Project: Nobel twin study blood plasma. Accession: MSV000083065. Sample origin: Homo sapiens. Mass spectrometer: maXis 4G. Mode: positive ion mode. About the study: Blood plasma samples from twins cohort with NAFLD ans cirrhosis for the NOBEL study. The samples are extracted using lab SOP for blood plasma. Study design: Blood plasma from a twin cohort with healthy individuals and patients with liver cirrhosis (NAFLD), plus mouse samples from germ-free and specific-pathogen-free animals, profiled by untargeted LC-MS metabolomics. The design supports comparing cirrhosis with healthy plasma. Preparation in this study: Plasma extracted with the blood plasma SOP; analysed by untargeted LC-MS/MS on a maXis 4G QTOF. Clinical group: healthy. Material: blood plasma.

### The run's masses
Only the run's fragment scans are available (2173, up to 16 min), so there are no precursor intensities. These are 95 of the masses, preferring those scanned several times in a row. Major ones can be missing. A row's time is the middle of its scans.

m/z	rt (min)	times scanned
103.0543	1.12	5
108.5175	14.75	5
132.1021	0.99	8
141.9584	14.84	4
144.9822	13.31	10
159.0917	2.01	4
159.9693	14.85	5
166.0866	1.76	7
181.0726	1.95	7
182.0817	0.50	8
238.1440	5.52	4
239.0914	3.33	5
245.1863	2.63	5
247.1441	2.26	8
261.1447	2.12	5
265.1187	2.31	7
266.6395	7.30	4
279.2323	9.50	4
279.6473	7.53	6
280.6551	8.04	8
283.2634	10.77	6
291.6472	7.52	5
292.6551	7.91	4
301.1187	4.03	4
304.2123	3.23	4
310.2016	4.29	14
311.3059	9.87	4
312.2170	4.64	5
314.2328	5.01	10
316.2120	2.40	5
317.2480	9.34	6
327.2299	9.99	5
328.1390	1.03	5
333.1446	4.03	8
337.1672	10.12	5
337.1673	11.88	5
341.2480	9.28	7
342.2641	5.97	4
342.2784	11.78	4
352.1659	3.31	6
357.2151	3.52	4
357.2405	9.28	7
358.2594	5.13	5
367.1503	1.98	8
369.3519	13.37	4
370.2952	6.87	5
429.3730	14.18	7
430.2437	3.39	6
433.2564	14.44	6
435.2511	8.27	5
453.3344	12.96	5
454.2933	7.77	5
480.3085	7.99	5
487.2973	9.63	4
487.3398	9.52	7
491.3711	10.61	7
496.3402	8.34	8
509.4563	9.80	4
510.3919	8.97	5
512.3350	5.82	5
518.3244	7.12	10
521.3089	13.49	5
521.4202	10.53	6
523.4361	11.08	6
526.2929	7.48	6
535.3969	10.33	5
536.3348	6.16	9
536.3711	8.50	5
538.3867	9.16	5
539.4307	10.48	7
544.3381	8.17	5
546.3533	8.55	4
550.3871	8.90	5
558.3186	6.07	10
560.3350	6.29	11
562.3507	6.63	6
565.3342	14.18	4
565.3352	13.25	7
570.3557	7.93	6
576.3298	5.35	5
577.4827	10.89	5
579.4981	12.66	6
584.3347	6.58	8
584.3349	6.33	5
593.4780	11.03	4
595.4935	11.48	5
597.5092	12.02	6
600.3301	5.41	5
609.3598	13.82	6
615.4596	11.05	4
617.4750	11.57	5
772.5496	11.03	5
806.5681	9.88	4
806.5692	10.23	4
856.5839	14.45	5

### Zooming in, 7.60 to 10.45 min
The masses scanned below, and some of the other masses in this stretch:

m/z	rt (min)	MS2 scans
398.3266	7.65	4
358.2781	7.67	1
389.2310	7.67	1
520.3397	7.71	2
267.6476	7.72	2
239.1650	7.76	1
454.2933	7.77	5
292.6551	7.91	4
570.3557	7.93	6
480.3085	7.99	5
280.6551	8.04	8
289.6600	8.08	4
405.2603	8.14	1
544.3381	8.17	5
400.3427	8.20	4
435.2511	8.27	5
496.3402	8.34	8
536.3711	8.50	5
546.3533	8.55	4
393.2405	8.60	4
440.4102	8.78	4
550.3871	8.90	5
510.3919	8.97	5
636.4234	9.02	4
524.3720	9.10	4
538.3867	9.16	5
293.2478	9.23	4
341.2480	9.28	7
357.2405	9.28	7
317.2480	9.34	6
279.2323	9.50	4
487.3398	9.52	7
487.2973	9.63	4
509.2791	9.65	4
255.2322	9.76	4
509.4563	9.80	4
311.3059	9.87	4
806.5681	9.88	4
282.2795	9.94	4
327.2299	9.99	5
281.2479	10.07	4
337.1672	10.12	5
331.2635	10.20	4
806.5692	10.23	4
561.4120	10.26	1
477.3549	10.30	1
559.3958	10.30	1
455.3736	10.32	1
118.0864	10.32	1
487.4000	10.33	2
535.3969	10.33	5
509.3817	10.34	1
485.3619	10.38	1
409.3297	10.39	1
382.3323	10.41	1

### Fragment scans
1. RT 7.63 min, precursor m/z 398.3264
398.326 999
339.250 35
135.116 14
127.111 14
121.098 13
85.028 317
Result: Composition C23H44NO4+; not identified further. This scan alone may not settle the call. Confidence 0.97.
Peak assignments:
398.326 C23H44NO4+ (precursor)
135.116 C10H15+
85.028 C4H5O2+

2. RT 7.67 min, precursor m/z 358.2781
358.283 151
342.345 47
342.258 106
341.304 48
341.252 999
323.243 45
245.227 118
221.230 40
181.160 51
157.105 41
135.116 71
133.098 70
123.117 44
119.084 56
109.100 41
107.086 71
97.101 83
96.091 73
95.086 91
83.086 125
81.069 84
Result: Ion formula probably C20H40NO2S+. This scan alone may not settle the call. Confidence 0.87.
Peak assignments:
341.252 C20H37O2S+ (loss of NH3)
245.227 C18H29+
157.105 C9H17S+
135.116 C10H15+
123.117 C9H15+
109.100 C8H13+
107.086 C8H11+
97.101 C7H13+
95.086 C7H11+
83.086 C6H11+

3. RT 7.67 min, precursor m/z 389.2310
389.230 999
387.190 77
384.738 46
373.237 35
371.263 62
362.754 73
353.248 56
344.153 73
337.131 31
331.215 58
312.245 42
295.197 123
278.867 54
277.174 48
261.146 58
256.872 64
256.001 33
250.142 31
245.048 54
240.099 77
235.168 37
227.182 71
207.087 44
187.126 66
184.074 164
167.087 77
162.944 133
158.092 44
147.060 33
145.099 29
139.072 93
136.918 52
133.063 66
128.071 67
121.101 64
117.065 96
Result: Low-mass fragments fit 158.092 C6H12N3O2+, 128.071 C6H10NO2+, 121.101 C9H13+, 117.065 C4H9N2O2+. No formula scored well. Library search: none.

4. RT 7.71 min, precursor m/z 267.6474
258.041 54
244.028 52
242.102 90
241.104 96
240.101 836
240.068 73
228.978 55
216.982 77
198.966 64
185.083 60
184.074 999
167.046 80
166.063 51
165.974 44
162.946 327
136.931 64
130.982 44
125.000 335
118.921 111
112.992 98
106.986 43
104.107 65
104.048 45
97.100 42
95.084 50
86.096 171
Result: No formula scored well. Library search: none.

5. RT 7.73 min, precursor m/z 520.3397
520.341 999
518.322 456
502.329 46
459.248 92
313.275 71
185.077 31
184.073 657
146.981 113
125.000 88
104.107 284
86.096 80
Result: A weak lead: LPC 18:2, C26H50NO7P, [M+H]+. Confidence 0.53.
Peak assignments:
520.341 C26H51NO7P+ (precursor)
502.329 C26H49NO6P+ (loss of H2O)
313.275 C19H37O3+
184.073 C5H15NO4P+
125.000 C2H6O4P+
104.107 C5H14NO+
86.096 C5H12N+

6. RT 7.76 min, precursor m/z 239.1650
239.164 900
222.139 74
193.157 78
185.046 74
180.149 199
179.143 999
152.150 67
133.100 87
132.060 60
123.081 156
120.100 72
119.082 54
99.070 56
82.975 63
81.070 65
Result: [M+H]+ of C14H22O3; a weak lead is 3,4-Dimethyl-5-pentyl-2-furanpropanoic acid, CCCCCc1oc(CCC(=O)O)c(C)c1C or something close to it. This scan alone may not settle the call. Confidence 0.52.
Ranked candidates for C14H22O3 [M+H]+:
3,4-Dimethyl-5-pentyl-2-furanpropanoic acid, CCCCCc1oc(CCC(=O)O)c(C)c1C, p=0.39
something else, p=0.61
Peak assignments:
239.164 C14H23O3+ (precursor)
179.143 C12H19O+ (loss of C2H4O2)
123.081 C8H11O+
81.070 C6H9+

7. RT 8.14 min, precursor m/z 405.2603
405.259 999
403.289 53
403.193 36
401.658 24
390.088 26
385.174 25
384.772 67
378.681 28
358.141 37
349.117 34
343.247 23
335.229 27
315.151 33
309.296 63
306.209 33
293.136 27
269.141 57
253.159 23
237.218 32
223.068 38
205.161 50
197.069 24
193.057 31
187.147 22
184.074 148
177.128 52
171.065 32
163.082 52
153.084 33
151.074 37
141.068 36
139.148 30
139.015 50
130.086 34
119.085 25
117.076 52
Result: Low-mass fragments fit 139.148 C10H19+, 119.085 C9H11+. No formula scored well. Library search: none.

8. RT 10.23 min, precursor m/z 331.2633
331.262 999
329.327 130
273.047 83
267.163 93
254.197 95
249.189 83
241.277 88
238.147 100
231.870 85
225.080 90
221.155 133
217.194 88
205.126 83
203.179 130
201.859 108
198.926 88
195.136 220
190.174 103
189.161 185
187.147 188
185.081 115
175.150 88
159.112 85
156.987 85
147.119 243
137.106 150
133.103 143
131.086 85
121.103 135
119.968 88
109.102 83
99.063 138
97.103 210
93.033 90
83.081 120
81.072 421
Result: Composition C22H35O2+; not identified further. Some main peaks are unassigned, so the spectrum may be mixed.

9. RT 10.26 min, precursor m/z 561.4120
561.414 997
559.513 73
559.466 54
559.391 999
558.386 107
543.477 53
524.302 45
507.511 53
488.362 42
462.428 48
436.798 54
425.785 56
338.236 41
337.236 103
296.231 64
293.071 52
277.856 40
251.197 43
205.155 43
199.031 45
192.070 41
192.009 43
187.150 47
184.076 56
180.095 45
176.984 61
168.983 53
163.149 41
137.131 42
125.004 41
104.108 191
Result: Ion formula probably C32H58NaO6+. This ion alone may not settle the call.

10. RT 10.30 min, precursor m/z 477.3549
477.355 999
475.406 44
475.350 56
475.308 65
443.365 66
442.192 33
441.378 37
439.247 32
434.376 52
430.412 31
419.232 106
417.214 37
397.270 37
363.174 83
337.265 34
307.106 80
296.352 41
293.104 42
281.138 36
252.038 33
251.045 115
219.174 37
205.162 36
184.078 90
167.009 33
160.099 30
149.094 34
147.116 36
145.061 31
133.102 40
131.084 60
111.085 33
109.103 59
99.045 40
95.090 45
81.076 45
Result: Ion formula probably C27H50NaO5+. This ion alone may not settle the call.

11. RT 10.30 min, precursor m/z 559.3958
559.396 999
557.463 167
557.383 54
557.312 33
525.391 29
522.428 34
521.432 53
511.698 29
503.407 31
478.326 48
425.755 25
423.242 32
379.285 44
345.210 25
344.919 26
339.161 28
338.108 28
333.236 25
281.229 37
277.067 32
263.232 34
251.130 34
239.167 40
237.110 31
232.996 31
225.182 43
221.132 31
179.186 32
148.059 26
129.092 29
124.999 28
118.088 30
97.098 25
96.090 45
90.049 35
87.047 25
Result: Ion formula probably C32H56NaO6+. This ion alone may not settle the call.

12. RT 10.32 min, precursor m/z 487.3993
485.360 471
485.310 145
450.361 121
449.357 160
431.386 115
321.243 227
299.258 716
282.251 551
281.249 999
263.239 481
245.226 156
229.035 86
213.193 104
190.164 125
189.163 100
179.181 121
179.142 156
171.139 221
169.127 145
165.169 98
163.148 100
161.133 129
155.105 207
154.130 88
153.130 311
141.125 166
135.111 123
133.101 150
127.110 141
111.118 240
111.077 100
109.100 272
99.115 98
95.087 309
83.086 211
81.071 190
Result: Ion formula probably C28H55O6+. This scan alone may not settle the call.

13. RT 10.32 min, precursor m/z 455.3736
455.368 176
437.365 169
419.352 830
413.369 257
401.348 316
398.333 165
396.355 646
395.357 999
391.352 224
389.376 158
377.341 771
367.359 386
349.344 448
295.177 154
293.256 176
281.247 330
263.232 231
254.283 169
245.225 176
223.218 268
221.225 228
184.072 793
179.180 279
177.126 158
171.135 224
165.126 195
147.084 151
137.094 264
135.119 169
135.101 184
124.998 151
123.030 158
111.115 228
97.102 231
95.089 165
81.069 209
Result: Neutral losses: 2 H2O to 419.352. Low-mass fragments fit 81.069 C6H9+. No formula scored well. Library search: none.

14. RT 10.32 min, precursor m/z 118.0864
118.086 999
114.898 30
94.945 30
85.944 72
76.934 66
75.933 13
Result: Composition C5H12NO2+; not identified further.

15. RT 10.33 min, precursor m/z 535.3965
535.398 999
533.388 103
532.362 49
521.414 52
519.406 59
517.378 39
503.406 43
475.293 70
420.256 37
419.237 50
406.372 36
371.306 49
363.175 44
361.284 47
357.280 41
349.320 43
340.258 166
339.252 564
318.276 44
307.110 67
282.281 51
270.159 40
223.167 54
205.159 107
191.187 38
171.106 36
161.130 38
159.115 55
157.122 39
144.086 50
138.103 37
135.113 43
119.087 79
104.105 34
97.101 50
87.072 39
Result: Ion formula probably C32H55O6+. This scan alone may not settle the call. Confidence 0.74.
Peak assignments:
535.398 C32H55O6+ (precursor)
357.280 C24H37O2+
339.252 C20H35O4+
205.159 C14H21O+
157.122 C9H17O2+
119.087 C9H11+
97.101 C7H13+

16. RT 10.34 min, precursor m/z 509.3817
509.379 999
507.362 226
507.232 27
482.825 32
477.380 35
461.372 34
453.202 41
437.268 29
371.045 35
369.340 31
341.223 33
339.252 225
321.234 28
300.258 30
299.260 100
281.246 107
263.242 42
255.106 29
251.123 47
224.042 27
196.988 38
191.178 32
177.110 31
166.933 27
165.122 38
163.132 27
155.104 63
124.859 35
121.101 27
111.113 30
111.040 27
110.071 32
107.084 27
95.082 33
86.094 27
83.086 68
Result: Low-mass fragments fit 163.132 C8H19O3+, 121.101 C9H13+, 110.071 C5H8N3+. No formula scored well. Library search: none.

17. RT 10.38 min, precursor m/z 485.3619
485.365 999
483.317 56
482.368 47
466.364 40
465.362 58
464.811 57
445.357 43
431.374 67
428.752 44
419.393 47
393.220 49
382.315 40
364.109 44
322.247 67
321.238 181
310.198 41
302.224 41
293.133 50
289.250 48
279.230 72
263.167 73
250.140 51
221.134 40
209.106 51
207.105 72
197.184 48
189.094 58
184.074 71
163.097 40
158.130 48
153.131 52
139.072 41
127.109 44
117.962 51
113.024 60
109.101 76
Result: Low-mass fragments fit 113.024 C5H5O3+, 109.101 C8H13+. No formula scored well. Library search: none.

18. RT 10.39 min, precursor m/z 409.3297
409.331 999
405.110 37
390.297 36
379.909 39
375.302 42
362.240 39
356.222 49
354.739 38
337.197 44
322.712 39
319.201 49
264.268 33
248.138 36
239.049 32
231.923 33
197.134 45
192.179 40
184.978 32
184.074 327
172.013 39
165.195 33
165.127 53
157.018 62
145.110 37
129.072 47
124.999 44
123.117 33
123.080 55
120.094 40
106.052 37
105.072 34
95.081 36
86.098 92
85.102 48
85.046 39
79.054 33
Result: Low-mass fragments fit 123.117 C9H15+, 79.054 C6H7+. No formula scored well. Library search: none.

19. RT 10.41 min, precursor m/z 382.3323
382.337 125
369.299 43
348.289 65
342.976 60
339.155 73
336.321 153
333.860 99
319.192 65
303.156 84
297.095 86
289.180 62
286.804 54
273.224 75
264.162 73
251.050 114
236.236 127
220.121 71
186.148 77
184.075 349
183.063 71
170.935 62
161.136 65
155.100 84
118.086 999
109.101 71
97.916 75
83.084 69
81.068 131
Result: Low-mass fragments fit 118.086 C5H12NO2+, 109.101 C8H13+. No formula scored well. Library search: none.

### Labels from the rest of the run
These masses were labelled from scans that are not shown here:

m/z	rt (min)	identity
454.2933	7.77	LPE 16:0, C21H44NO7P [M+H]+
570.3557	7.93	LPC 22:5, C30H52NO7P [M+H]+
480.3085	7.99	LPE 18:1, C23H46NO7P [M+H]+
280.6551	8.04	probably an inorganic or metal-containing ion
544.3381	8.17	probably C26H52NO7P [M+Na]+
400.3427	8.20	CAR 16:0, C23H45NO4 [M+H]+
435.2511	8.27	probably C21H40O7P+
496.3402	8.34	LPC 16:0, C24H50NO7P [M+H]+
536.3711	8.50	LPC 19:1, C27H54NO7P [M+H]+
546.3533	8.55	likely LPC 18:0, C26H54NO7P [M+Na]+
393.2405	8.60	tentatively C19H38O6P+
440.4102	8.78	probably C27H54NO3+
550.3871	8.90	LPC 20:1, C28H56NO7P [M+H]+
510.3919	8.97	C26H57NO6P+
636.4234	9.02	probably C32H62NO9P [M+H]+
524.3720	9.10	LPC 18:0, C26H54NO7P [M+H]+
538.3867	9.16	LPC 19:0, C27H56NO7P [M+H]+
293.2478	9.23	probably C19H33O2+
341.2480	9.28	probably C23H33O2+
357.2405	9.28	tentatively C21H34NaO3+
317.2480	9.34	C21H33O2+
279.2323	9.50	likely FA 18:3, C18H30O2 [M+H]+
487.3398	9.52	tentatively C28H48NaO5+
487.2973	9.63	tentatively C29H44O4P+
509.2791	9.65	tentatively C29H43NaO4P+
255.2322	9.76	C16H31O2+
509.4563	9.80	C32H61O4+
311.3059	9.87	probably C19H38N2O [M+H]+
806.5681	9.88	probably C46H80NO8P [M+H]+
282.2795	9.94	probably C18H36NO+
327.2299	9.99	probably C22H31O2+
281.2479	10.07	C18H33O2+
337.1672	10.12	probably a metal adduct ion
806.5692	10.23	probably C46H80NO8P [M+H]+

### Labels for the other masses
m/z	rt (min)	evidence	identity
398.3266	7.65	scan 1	probably C23H44NO4+
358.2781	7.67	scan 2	tentatively C20H40NO2S+
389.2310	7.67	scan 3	no label
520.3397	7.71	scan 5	tentatively LPC 18:2, C26H50NO7P [M+H]+
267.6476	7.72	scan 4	no label
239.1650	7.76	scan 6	tentatively 3,4-Dimethyl-5-pentyl-2-furanpropanoic acid or an isomer, C14H22O3 [M+H]+
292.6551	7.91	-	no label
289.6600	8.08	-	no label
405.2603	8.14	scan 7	no label
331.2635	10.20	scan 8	probably C22H35O2+ (the spectrum may be mixed)
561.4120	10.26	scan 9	tentatively C32H58NaO6+
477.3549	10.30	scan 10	tentatively C27H50NaO5+
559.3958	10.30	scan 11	tentatively C32H56NaO6+
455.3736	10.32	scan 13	no label
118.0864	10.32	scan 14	probably C5H12NO2+
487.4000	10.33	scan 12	tentatively C28H55O6+
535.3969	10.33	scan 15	tentatively C32H55O6+
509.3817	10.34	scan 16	no label
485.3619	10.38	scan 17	no label
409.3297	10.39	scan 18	no label
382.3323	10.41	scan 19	no label